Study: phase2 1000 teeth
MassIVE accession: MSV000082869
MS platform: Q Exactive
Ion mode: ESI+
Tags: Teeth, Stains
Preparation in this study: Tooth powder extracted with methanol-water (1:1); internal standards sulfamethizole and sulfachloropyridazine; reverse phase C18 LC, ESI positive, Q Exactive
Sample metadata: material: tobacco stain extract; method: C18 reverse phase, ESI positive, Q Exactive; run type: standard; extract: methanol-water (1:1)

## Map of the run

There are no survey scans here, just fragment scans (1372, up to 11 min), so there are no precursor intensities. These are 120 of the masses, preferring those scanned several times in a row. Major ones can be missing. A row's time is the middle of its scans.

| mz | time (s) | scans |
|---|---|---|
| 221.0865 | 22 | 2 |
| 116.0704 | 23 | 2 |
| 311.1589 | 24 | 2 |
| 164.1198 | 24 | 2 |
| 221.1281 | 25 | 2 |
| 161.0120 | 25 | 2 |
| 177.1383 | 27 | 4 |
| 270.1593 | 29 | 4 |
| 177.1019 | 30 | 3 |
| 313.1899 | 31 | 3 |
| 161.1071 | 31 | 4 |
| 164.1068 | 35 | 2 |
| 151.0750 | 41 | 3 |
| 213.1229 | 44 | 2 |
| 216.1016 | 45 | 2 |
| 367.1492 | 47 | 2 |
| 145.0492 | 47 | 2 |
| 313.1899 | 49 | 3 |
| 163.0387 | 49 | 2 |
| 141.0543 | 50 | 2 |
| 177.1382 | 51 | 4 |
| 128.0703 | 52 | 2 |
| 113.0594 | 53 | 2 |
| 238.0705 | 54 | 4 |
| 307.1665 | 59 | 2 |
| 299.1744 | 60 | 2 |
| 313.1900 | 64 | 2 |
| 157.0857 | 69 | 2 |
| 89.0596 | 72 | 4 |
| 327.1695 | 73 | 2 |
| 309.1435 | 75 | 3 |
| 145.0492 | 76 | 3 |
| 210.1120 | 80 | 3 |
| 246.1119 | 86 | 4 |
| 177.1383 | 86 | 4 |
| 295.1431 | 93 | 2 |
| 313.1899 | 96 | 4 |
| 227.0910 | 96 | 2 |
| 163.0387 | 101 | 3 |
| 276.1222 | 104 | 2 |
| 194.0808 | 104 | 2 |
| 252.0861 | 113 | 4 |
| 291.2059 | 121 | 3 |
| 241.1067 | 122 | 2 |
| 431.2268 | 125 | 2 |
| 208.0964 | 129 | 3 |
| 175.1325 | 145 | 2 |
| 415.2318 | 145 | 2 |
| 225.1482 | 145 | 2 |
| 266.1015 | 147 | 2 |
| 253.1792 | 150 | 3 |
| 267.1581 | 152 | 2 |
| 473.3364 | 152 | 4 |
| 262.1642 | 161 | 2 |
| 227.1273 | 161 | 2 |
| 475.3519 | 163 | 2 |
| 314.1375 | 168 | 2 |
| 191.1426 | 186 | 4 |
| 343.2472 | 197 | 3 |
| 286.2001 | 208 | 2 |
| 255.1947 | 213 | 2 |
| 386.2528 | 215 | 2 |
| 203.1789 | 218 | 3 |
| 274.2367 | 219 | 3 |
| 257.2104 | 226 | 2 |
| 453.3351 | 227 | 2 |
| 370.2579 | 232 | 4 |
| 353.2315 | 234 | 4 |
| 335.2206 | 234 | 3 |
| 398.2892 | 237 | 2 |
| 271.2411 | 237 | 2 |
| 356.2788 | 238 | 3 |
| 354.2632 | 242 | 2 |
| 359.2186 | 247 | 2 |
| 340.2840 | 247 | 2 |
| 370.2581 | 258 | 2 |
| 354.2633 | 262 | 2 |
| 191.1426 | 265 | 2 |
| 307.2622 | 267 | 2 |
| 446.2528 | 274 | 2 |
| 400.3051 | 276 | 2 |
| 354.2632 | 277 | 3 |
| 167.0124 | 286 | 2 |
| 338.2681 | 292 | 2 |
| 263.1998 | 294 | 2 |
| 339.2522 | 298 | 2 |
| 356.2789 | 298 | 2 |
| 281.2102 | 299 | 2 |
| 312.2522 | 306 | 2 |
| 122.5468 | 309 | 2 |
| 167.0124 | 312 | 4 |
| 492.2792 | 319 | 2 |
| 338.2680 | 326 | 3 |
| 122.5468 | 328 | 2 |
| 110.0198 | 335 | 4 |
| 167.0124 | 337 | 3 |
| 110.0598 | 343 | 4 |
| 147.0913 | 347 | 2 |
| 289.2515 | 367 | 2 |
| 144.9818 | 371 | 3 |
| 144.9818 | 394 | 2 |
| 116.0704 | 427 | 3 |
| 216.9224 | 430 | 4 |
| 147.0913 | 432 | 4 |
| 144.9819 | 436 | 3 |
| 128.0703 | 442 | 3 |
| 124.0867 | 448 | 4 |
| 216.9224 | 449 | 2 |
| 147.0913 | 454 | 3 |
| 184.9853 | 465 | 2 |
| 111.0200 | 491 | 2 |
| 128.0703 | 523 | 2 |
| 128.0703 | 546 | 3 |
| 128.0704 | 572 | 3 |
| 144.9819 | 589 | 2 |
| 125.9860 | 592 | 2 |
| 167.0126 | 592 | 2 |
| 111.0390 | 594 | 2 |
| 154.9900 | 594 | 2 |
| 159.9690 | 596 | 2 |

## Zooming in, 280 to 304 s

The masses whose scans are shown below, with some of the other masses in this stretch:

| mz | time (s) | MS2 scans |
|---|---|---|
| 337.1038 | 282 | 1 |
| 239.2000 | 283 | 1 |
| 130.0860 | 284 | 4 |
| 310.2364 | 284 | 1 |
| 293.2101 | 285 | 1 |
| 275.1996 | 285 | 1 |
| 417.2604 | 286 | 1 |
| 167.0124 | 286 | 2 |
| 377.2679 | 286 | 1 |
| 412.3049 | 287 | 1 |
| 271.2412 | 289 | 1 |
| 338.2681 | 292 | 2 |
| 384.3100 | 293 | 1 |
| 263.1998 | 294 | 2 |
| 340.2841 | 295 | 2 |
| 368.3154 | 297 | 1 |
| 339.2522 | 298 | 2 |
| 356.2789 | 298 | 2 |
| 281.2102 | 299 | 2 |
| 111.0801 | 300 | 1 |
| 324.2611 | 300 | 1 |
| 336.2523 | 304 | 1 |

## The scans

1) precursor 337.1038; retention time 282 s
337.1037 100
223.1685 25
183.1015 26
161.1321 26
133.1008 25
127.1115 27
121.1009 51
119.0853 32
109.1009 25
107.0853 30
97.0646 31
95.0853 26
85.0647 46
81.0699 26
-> Best ion formula, uncertain: C18H18NaO5+.
Peaks: m/z 337.1037 C18H18NaO5+ precursor; m/z 183.1015 C10H15O3+ (loss of C8H3NaO2); m/z 133.1008 C10H13+; m/z 121.1009 C9H13+; m/z 119.0853 C9H11+; m/z 109.1009 C8H13+; m/z 107.0853 C8H11+; m/z 97.0646 C6H9O+; m/z 95.0853 C7H11+; m/z 85.0647 C5H9O+; m/z 81.0699 C6H9+

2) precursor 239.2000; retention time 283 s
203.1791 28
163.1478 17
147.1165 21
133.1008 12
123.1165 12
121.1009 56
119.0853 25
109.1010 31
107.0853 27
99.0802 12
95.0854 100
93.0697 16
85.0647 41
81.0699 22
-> Ion C15H27O2+, likely [M+H]+ of C15H26O2; structure open. Likely class: Prenol lipids.
Peaks: m/z 203.1791 C15H23+ (loss of 2 H2O); m/z 163.1478 C12H19+ (loss of C3H8O2); m/z 123.1165 C9H15+ (loss of C6H12O2); m/z 121.1009 C9H13+ (loss of C6H14O2); m/z 119.0853 C9H11+; m/z 109.1010 C8H13+ (loss of C7H14O2); m/z 107.0853 C8H11+ (loss of C7H16O2); m/z 99.0802 C6H11O+ (loss of C9H16O); m/z 95.0854 C7H11+ (loss of C8H16O2); m/z 93.0697 C7H9+ (loss of C8H18O2); m/z 85.0647 C5H9O+ (loss of C10H18O); m/z 81.0699 C6H9+ (loss of C9H18O2)

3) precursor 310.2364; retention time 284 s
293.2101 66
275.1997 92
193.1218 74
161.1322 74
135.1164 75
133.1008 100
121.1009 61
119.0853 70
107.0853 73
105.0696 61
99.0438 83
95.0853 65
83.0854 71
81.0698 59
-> The ion is best explained as C18H32NO3+.
Peaks: m/z 293.2101 C18H29O3+ (loss of NH3); m/z 275.1997 C18H27O2+ (loss of H2O + NH3); m/z 193.1218 C12H17O2+ (loss of C6H15NO); m/z 161.1322 C12H17+ (loss of C6H15NO3); m/z 135.1164 C10H15+ (loss of C8H17NO3); m/z 133.1008 C10H13+ (loss of C8H19NO3); m/z 121.1009 C9H13+ (loss of C9H19NO3); m/z 119.0853 C9H11+ (loss of C9H21NO3); m/z 107.0853 C8H11+; m/z 105.0696 C8H9+; m/z 99.0438 C5H7O2+; m/z 95.0853 C7H11+; m/z 83.0854 C6H11+; m/z 81.0698 C6H9+

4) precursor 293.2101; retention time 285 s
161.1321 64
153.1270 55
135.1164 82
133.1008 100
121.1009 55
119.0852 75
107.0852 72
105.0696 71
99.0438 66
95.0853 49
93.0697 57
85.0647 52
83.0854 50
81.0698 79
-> Ion formula C18H29O3+; adduct and structure open.
Peaks: m/z 161.1321 C12H17+ (loss of C6H12O3); m/z 153.1270 C10H17O+ (loss of C8H12O2); m/z 135.1164 C10H15+ (loss of C8H14O3); m/z 133.1008 C10H13+ (loss of C8H16O3); m/z 121.1009 C9H13+ (loss of C9H16O3); m/z 119.0852 C9H11+ (loss of C9H18O3); m/z 107.0852 C8H11+ (loss of C10H18O3); m/z 105.0696 C8H9+ (loss of C10H20O3); m/z 99.0438 C5H7O2+ (loss of C13H22O); m/z 95.0853 C7H11+ (loss of C11H18O3); m/z 93.0697 C7H9+; m/z 85.0647 C5H9O+; m/z 83.0854 C6H11+; m/z 81.0698 C6H9+

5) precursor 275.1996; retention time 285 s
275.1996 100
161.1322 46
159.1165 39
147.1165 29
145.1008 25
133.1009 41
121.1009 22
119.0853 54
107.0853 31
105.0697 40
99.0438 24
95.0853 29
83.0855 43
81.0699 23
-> Ion formula C18H27O2+; adduct and structure open.
Peaks: m/z 275.1996 C18H27O2+ precursor; m/z 161.1322 C12H17+ (loss of C6H10O2); m/z 159.1165 C12H15+ (loss of C6H12O2); m/z 147.1165 C11H15+ (loss of C7H12O2); m/z 145.1008 C11H13+ (loss of C7H14O2); m/z 133.1009 C10H13+ (loss of C8H14O2); m/z 121.1009 C9H13+ (loss of C9H14O2); m/z 119.0853 C9H11+ (loss of C9H16O2); m/z 107.0853 C8H11+ (loss of C10H16O2); m/z 105.0697 C8H9+ (loss of C10H18O2); m/z 99.0438 C5H7O2+ (loss of C13H20); m/z 95.0853 C7H11+ (loss of C11H16O2); m/z 83.0855 C6H11+ (loss of C12H16O2); m/z 81.0699 C6H9+ (loss of C12H18O2)

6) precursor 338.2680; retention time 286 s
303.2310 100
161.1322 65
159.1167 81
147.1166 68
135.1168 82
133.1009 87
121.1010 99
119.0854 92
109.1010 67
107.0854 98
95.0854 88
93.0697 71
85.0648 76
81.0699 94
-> Ion formula C20H36NO3+; adduct and structure open.
Peaks: m/z 303.2310 C20H31O2+ (loss of H2O + NH3); m/z 161.1322 C12H17+ (loss of C8H19NO3); m/z 159.1167 C12H15+; m/z 147.1166 C11H15+ (loss of C9H21NO3); m/z 135.1168 C10H15+; m/z 133.1009 C10H13+; m/z 121.1010 C9H13+; m/z 119.0854 C9H11+; m/z 109.1010 C8H13+; m/z 107.0854 C8H11+; m/z 95.0854 C7H11+; m/z 93.0697 C7H9+; m/z 85.0648 C5H9O+; m/z 81.0699 C6H9+

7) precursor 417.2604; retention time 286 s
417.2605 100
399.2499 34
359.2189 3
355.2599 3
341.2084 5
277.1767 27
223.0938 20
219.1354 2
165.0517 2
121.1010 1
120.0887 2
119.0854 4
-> Ion C23H38NaO5+, likely [M+Na]+ of C23H38O5; structure open.
Peaks: m/z 417.2605 C23H38NaO5+ precursor; m/z 399.2499 C23H36NaO4+ (loss of H2O); m/z 359.2189 C20H32NaO4+ (loss of C3H6O); m/z 355.2599 C22H36NaO2+ (loss of CH2O3); m/z 341.2084 C20H30NaO3+ (loss of C3H8O2); m/z 277.1767 C15H26NaO3+ (loss of C8H12O2); m/z 223.0938 C10H16NaO4+ (loss of C13H22O); m/z 219.1354 C12H20NaO2+ (loss of C11H18O3); m/z 165.0517 C7H10NaO3+; m/z 119.0854 C9H11+
Ranked candidates for C23H38O5 [M+Na]+: 29% tylactone, CCC1CC(C)C(=O)C=CC(C)=CC(C)C(CC)OC(=O)CC(O)C(C)C1O; 7% CCC(O)C(C)C=CCC(C)C=CC1OC1(C)C1OC(CC(=O)O)CCC1C (in silico); 64% none of these

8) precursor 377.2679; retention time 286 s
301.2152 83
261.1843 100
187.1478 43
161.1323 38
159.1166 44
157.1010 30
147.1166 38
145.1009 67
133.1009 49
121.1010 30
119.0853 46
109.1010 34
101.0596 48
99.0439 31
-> Ion formula C23H37O4+; adduct and structure open.
Peaks: m/z 301.2152 C20H29O2+ (loss of C3H8O2); m/z 261.1843 C17H25O2+ (loss of C6H12O2); m/z 187.1478 C14H19+ (loss of C9H18O4); m/z 161.1323 C12H17+; m/z 159.1166 C12H15+; m/z 157.1010 C12H13+; m/z 147.1166 C11H15+; m/z 145.1009 C11H13+; m/z 133.1009 C10H13+; m/z 121.1010 C9H13+; m/z 119.0853 C9H11+; m/z 109.1010 C8H13+; m/z 101.0596 C5H9O2+; m/z 99.0439 C5H7O2+

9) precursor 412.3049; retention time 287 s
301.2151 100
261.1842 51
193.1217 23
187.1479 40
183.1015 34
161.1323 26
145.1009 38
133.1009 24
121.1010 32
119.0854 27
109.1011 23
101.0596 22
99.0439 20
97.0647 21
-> Appears at about the same time as scan 7, and the two masses fit one molecule, C23H38O5, as [M+Na]+ there and [M+NH4]+ here. That would make the ion C23H42NO5+.
Peaks: m/z 301.2151 C20H29O2+; m/z 193.1217 C12H17O2+; m/z 187.1479 C14H19+; m/z 183.1015 C10H15O3+; m/z 161.1323 C12H17+; m/z 145.1009 C11H13+; m/z 133.1009 C10H13+; m/z 121.1010 C9H13+; m/z 119.0854 C9H11+; m/z 109.1011 C8H13+; m/z 101.0596 C5H9O2+; m/z 99.0439 C5H7O2+; m/z 97.0647 C6H9O+

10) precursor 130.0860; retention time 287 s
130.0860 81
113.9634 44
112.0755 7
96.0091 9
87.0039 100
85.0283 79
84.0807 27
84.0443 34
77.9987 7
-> Ion formula C6H12NO2+; adduct and structure open.

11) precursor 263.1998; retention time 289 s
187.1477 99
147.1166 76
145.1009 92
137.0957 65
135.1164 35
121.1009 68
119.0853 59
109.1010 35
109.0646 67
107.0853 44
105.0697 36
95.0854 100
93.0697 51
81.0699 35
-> Ion formula C17H27O2+; adduct and structure open.
Peaks: m/z 187.1477 C14H19+ (loss of C3H8O2); m/z 147.1166 C11H15+ (loss of C6H12O2); m/z 145.1009 C11H13+ (loss of C6H14O2); m/z 137.0957 C9H13O+ (loss of C8H14O); m/z 135.1164 C10H15+ (loss of C7H12O2); m/z 121.1009 C9H13+ (loss of C8H14O2); m/z 119.0853 C9H11+ (loss of C8H16O2); m/z 109.1010 C8H13+ (loss of C9H14O2); m/z 109.0646 C7H9O+ (loss of C10H18O); m/z 107.0853 C8H11+ (loss of C9H16O2); m/z 105.0697 C8H9+ (loss of C9H18O2); m/z 95.0854 C7H11+ (loss of C10H16O2); m/z 93.0697 C7H9+ (loss of C10H18O2); m/z 81.0699 C6H9+ (loss of C11H18O2)

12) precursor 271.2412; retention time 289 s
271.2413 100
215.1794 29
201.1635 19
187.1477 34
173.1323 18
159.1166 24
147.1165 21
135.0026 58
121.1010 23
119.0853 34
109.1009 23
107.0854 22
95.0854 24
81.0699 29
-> Ion formula C20H31+; adduct and structure open.
Peaks: m/z 271.2413 C20H31+ precursor; m/z 215.1794 C16H23+ (loss of C4H8); m/z 201.1635 C15H21+ (loss of C5H10); m/z 187.1477 C14H19+ (loss of C6H12); m/z 173.1323 C13H17+ (loss of C7H14); m/z 159.1166 C12H15+ (loss of C8H16); m/z 147.1165 C11H15+ (loss of C9H16); m/z 121.1010 C9H13+ (loss of C11H18); m/z 119.0853 C9H11+ (loss of C11H20); m/z 109.1009 C8H13+ (loss of C12H18); m/z 107.0854 C8H11+ (loss of C12H20); m/z 95.0854 C7H11+ (loss of C13H20); m/z 81.0699 C6H9+ (loss of C14H22)

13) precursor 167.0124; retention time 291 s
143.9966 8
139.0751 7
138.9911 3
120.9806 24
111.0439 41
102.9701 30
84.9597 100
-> Probably not a sample metabolite as such: calcium adduct ion, CaC5H7N2O2+.

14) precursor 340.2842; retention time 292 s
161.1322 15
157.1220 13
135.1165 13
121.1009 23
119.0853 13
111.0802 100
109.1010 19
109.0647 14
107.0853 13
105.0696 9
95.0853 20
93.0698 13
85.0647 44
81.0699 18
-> Ion formula C20H38NO3+; adduct and structure open.
Peaks: m/z 161.1322 C12H17+; m/z 157.1220 C9H17O2+ (loss of C11H21NO); m/z 135.1165 C10H15+; m/z 121.1009 C9H13+; m/z 119.0853 C9H11+; m/z 111.0802 C7H11O+; m/z 109.1010 C8H13+; m/z 109.0647 C7H9O+; m/z 107.0853 C8H11+; m/z 105.0696 C8H9+; m/z 95.0853 C7H11+; m/z 93.0698 C7H9+; m/z 85.0647 C5H9O+; m/z 81.0699 C6H9+

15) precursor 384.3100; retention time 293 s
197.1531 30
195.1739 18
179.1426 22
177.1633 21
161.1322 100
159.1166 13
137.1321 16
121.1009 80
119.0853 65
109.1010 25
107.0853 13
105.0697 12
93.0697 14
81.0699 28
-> Best ion formula, uncertain: C22H42NO4+.
Peaks: m/z 197.1531 C12H21O2+ (loss of C10H21NO2); m/z 195.1739 C13H23O+ (loss of C9H19NO3); m/z 179.1426 C12H19O+; m/z 177.1633 C13H21+; m/z 161.1322 C12H17+; m/z 159.1166 C12H15+; m/z 137.1321 C10H17+; m/z 121.1009 C9H13+; m/z 119.0853 C9H11+; m/z 109.1010 C8H13+; m/z 107.0853 C8H11+; m/z 105.0697 C8H9+; m/z 93.0697 C7H9+; m/z 81.0699 C6H9+

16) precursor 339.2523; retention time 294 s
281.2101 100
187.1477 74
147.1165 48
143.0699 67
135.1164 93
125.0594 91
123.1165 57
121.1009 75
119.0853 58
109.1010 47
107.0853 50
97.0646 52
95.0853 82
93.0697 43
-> Ion C20H35O4+, likely [M+H]+ of C20H34O4; structure open.
Peaks: m/z 281.2101 C17H29O3+ (loss of C3H6O); m/z 147.1165 C11H15+ (loss of C9H20O4); m/z 143.0699 C7H11O3+ (loss of C13H24O); m/z 135.1164 C10H15+; m/z 125.0594 C7H9O2+; m/z 123.1165 C9H15+; m/z 121.1009 C9H13+; m/z 119.0853 C9H11+; m/z 109.1010 C8H13+; m/z 107.0853 C8H11+; m/z 97.0646 C6H9O+; m/z 95.0853 C7H11+; m/z 93.0697 C7H9+

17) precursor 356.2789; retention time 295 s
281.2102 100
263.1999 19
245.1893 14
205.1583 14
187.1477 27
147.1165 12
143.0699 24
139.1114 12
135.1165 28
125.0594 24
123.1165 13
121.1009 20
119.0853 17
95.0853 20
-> Appears at about the same time as scan 16, and together they fit one molecule, C20H34O4, as [M+H]+ there and [M+NH4]+ here. The ion is then C20H38NO4+.
Peaks: m/z 281.2102 C17H29O3+ (loss of C3H9NO); m/z 263.1999 C17H27O2+; m/z 245.1893 C17H25O+; m/z 187.1477 C14H19+; m/z 147.1165 C11H15+; m/z 143.0699 C7H11O3+; m/z 139.1114 C9H15O+; m/z 135.1165 C10H15+; m/z 125.0594 C7H9O2+; m/z 123.1165 C9H15+; m/z 121.1009 C9H13+; m/z 119.0853 C9H11+; m/z 95.0853 C7H11+

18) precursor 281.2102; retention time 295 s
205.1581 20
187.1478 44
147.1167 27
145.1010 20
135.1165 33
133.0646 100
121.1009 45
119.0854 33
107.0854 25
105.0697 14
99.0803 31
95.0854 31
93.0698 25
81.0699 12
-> Ion formula C17H29O3+; adduct and structure open.
Peaks: m/z 205.1581 C14H21O+ (loss of C3H8O2); m/z 187.1478 C14H19+; m/z 147.1167 C11H15+ (loss of C6H14O3); m/z 145.1010 C11H13+; m/z 135.1165 C10H15+ (loss of C7H14O3); m/z 133.0646 C9H9O+; m/z 121.1009 C9H13+ (loss of C8H16O3); m/z 119.0854 C9H11+ (loss of C8H18O3); m/z 107.0854 C8H11+ (loss of C9H18O3); m/z 105.0697 C8H9+ (loss of C9H20O3); m/z 99.0803 C6H11O+ (loss of C11H18O2); m/z 95.0854 C7H11+ (loss of C10H18O3); m/z 93.0698 C7H9+ (loss of C10H20O3); m/z 81.0699 C6H9+

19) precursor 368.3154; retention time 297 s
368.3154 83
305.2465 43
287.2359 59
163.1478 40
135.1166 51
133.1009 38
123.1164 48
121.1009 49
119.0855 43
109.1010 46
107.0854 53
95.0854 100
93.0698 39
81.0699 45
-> Ion C22H42NO3+, likely [M+NH4]+ of C22H38O3; structure open.
Peaks: m/z 368.3154 C22H42NO3+ precursor; m/z 305.2465 C20H33O2+; m/z 287.2359 C20H31O+; m/z 163.1478 C12H19+; m/z 135.1166 C10H15+; m/z 133.1009 C10H13+; m/z 123.1164 C9H15+; m/z 121.1009 C9H13+; m/z 119.0855 C9H11+; m/z 109.1010 C8H13+; m/z 107.0854 C8H11+; m/z 95.0854 C7H11+; m/z 93.0698 C7H9+; m/z 81.0699 C6H9+

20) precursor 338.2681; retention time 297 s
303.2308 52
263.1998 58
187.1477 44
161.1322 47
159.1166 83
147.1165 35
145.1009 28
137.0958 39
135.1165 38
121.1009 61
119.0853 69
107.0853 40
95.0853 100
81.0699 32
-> Ion C20H36NO3+, likely [M+NH4]+ of C20H32O3; structure open.
Peaks: m/z 303.2308 C20H31O2+ (loss of H2O + NH3); m/z 263.1998 C17H27O2+ (loss of C3H9NO); m/z 161.1322 C12H17+ (loss of C8H19NO3); m/z 159.1166 C12H15+; m/z 147.1165 C11H15+ (loss of C9H21NO3); m/z 145.1009 C11H13+; m/z 137.0958 C9H13O+; m/z 135.1165 C10H15+; m/z 121.1009 C9H13+; m/z 119.0853 C9H11+; m/z 107.0853 C8H11+; m/z 95.0853 C7H11+; m/z 81.0699 C6H9+

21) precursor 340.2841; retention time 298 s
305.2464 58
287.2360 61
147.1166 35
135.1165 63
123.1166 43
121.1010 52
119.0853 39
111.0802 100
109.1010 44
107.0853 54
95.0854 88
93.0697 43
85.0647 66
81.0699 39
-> Ion formula C20H38NO3+; adduct and structure open.
Peaks: m/z 305.2464 C20H33O2+ (loss of H2O + NH3); m/z 287.2360 C20H31O+ (loss of 2 H2O + NH3); m/z 147.1166 C11H15+; m/z 135.1165 C10H15+; m/z 123.1166 C9H15+; m/z 121.1010 C9H13+; m/z 119.0853 C9H11+; m/z 111.0802 C7H11O+; m/z 109.1010 C8H13+; m/z 107.0853 C8H11+; m/z 95.0854 C7H11+; m/z 93.0697 C7H9+; m/z 85.0647 C5H9O+; m/z 81.0699 C6H9+

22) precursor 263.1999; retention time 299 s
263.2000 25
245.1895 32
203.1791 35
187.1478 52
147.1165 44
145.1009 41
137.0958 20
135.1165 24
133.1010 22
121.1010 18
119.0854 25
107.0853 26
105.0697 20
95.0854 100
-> Ion formula C17H27O2+; adduct and structure open.
Peaks: m/z 263.2000 C17H27O2+ precursor; m/z 245.1895 C17H25O+ (loss of H2O); m/z 203.1791 C15H23+ (loss of C2H4O2); m/z 187.1478 C14H19+ (loss of C3H8O2); m/z 147.1165 C11H15+ (loss of C6H12O2); m/z 145.1009 C11H13+ (loss of C6H14O2); m/z 137.0958 C9H13O+ (loss of C8H14O); m/z 135.1165 C10H15+ (loss of C7H12O2); m/z 133.1010 C10H13+ (loss of C7H14O2); m/z 121.1010 C9H13+ (loss of C8H14O2); m/z 119.0854 C9H11+ (loss of C8H16O2); m/z 107.0853 C8H11+ (loss of C9H16O2); m/z 105.0697 C8H9+ (loss of C9H18O2); m/z 95.0854 C7H11+ (loss of C10H16O2)

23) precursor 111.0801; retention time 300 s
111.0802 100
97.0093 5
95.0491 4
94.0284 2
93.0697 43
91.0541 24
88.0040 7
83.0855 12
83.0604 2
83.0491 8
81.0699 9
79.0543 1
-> Ion formula C7H11O+; adduct and structure open.
Peaks: m/z 111.0802 C7H11O+ precursor; m/z 95.0491 C6H7O+ (loss of CH4); m/z 93.0697 C7H9+ (loss of H2O); m/z 83.0855 C6H11+ (loss of CO); m/z 83.0491 C5H7O+ (loss of C2H4); m/z 81.0699 C6H9+ (loss of CH2O)

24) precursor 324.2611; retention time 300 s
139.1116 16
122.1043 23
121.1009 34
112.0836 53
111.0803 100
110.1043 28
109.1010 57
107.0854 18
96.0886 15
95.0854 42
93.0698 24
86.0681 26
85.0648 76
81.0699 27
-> Ion C20H35O3+, likely [M+H]+ of C20H34O3; structure open. What was isolated is the M+1 isotope of that ion.

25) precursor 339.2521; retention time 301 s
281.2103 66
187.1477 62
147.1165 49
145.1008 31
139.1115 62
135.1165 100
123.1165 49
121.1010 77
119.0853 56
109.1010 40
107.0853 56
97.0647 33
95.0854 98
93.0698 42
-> Ion C20H35O4+, likely [M+H]+ of C20H34O4; structure open.
Peaks: m/z 281.2103 C17H29O3+ (loss of C3H6O); m/z 147.1165 C11H15+ (loss of C9H20O4); m/z 145.1008 C11H13+; m/z 139.1115 C9H15O+; m/z 135.1165 C10H15+; m/z 123.1165 C9H15+; m/z 121.1010 C9H13+; m/z 119.0853 C9H11+; m/z 109.1010 C8H13+; m/z 107.0853 C8H11+; m/z 97.0647 C6H9O+; m/z 95.0854 C7H11+; m/z 93.0698 C7H9+

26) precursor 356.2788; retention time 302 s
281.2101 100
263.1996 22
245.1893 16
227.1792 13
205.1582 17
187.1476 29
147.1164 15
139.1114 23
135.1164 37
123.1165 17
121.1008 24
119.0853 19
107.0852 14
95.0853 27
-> Elutes with scan 16, and the two masses fit one molecule, C20H34O4, as [M+H]+ there and [M+NH4]+ here. So this ion is probably C20H38NO4+.
Peaks: m/z 281.2101 C17H29O3+ (loss of C3H9NO); m/z 263.1996 C17H27O2+; m/z 245.1893 C17H25O+; m/z 227.1792 C17H23+; m/z 187.1476 C14H19+; m/z 147.1164 C11H15+; m/z 139.1114 C9H15O+; m/z 135.1164 C10H15+; m/z 123.1165 C9H15+; m/z 121.1008 C9H13+; m/z 119.0853 C9H11+; m/z 107.0852 C8H11+; m/z 95.0853 C7H11+

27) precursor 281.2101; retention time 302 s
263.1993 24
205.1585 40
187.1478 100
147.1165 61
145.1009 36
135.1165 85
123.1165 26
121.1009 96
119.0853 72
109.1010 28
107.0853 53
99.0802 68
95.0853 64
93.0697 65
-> Ion formula C17H29O3+; adduct and structure open.
Peaks: m/z 263.1993 C17H27O2+ (loss of H2O); m/z 205.1585 C14H21O+ (loss of C3H8O2); m/z 187.1478 C14H19+; m/z 147.1165 C11H15+ (loss of C6H14O3); m/z 145.1009 C11H13+; m/z 135.1165 C10H15+ (loss of C7H14O3); m/z 123.1165 C9H15+ (loss of C8H14O3); m/z 121.1009 C9H13+ (loss of C8H16O3); m/z 119.0853 C9H11+ (loss of C8H18O3); m/z 109.1010 C8H13+ (loss of C9H16O3); m/z 107.0853 C8H11+ (loss of C9H18O3); m/z 99.0802 C6H11O+ (loss of C11H18O2); m/z 95.0853 C7H11+ (loss of C10H18O3); m/z 93.0697 C7H9+ (loss of C10H20O3)

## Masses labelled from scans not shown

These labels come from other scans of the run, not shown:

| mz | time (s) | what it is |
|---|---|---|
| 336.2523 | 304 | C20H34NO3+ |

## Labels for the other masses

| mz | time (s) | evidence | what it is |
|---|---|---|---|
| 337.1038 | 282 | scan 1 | tentatively C18H18NaO5+ |
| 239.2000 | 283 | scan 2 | probably C15H26O2 [M+H]+ |
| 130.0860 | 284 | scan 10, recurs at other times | probably C6H12NO2+ (perhaps background, or a peak's tail) |
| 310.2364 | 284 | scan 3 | C18H32NO3+ |
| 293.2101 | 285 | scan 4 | C18H29O3+ |
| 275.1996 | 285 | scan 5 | C18H27O2+ |
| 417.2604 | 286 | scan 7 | probably C23H38O5 [M+Na]+ |
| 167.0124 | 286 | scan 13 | probably a calcium adduct ion |
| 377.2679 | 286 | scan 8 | C23H37O4+ |
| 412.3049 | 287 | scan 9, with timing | probably [M+NH4]+ of the molecule that gives 417.2604 (C23H38O5) |
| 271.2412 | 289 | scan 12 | C20H31+ |
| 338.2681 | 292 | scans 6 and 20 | probably C20H32O3 [M+NH4]+ |
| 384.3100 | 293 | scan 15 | tentatively C22H42NO4+ |
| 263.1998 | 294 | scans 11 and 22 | C17H27O2+ |
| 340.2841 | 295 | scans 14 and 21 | C20H38NO3+ |
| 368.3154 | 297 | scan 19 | probably C22H38O3 [M+NH4]+ |
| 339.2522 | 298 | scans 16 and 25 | probably C20H34O4 [M+H]+ |
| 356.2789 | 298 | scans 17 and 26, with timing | probably [M+NH4]+ of the molecule that gives 339.2522 (C20H34O4) |
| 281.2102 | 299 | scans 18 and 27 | C17H29O3+ |
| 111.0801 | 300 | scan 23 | C7H11O+ |
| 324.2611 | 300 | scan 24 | perhaps an isotope peak of C20H35O3+ |

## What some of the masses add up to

- At 286 s, 2 masses probably come from one molecule, C23H38O5: 417.2604 [M+Na]+ and 412.3049 [M+NH4]+.
- At 298 s, 2 masses probably come from one molecule, C20H34O4: 339.2522 [M+H]+ and 356.2789 [M+NH4]+.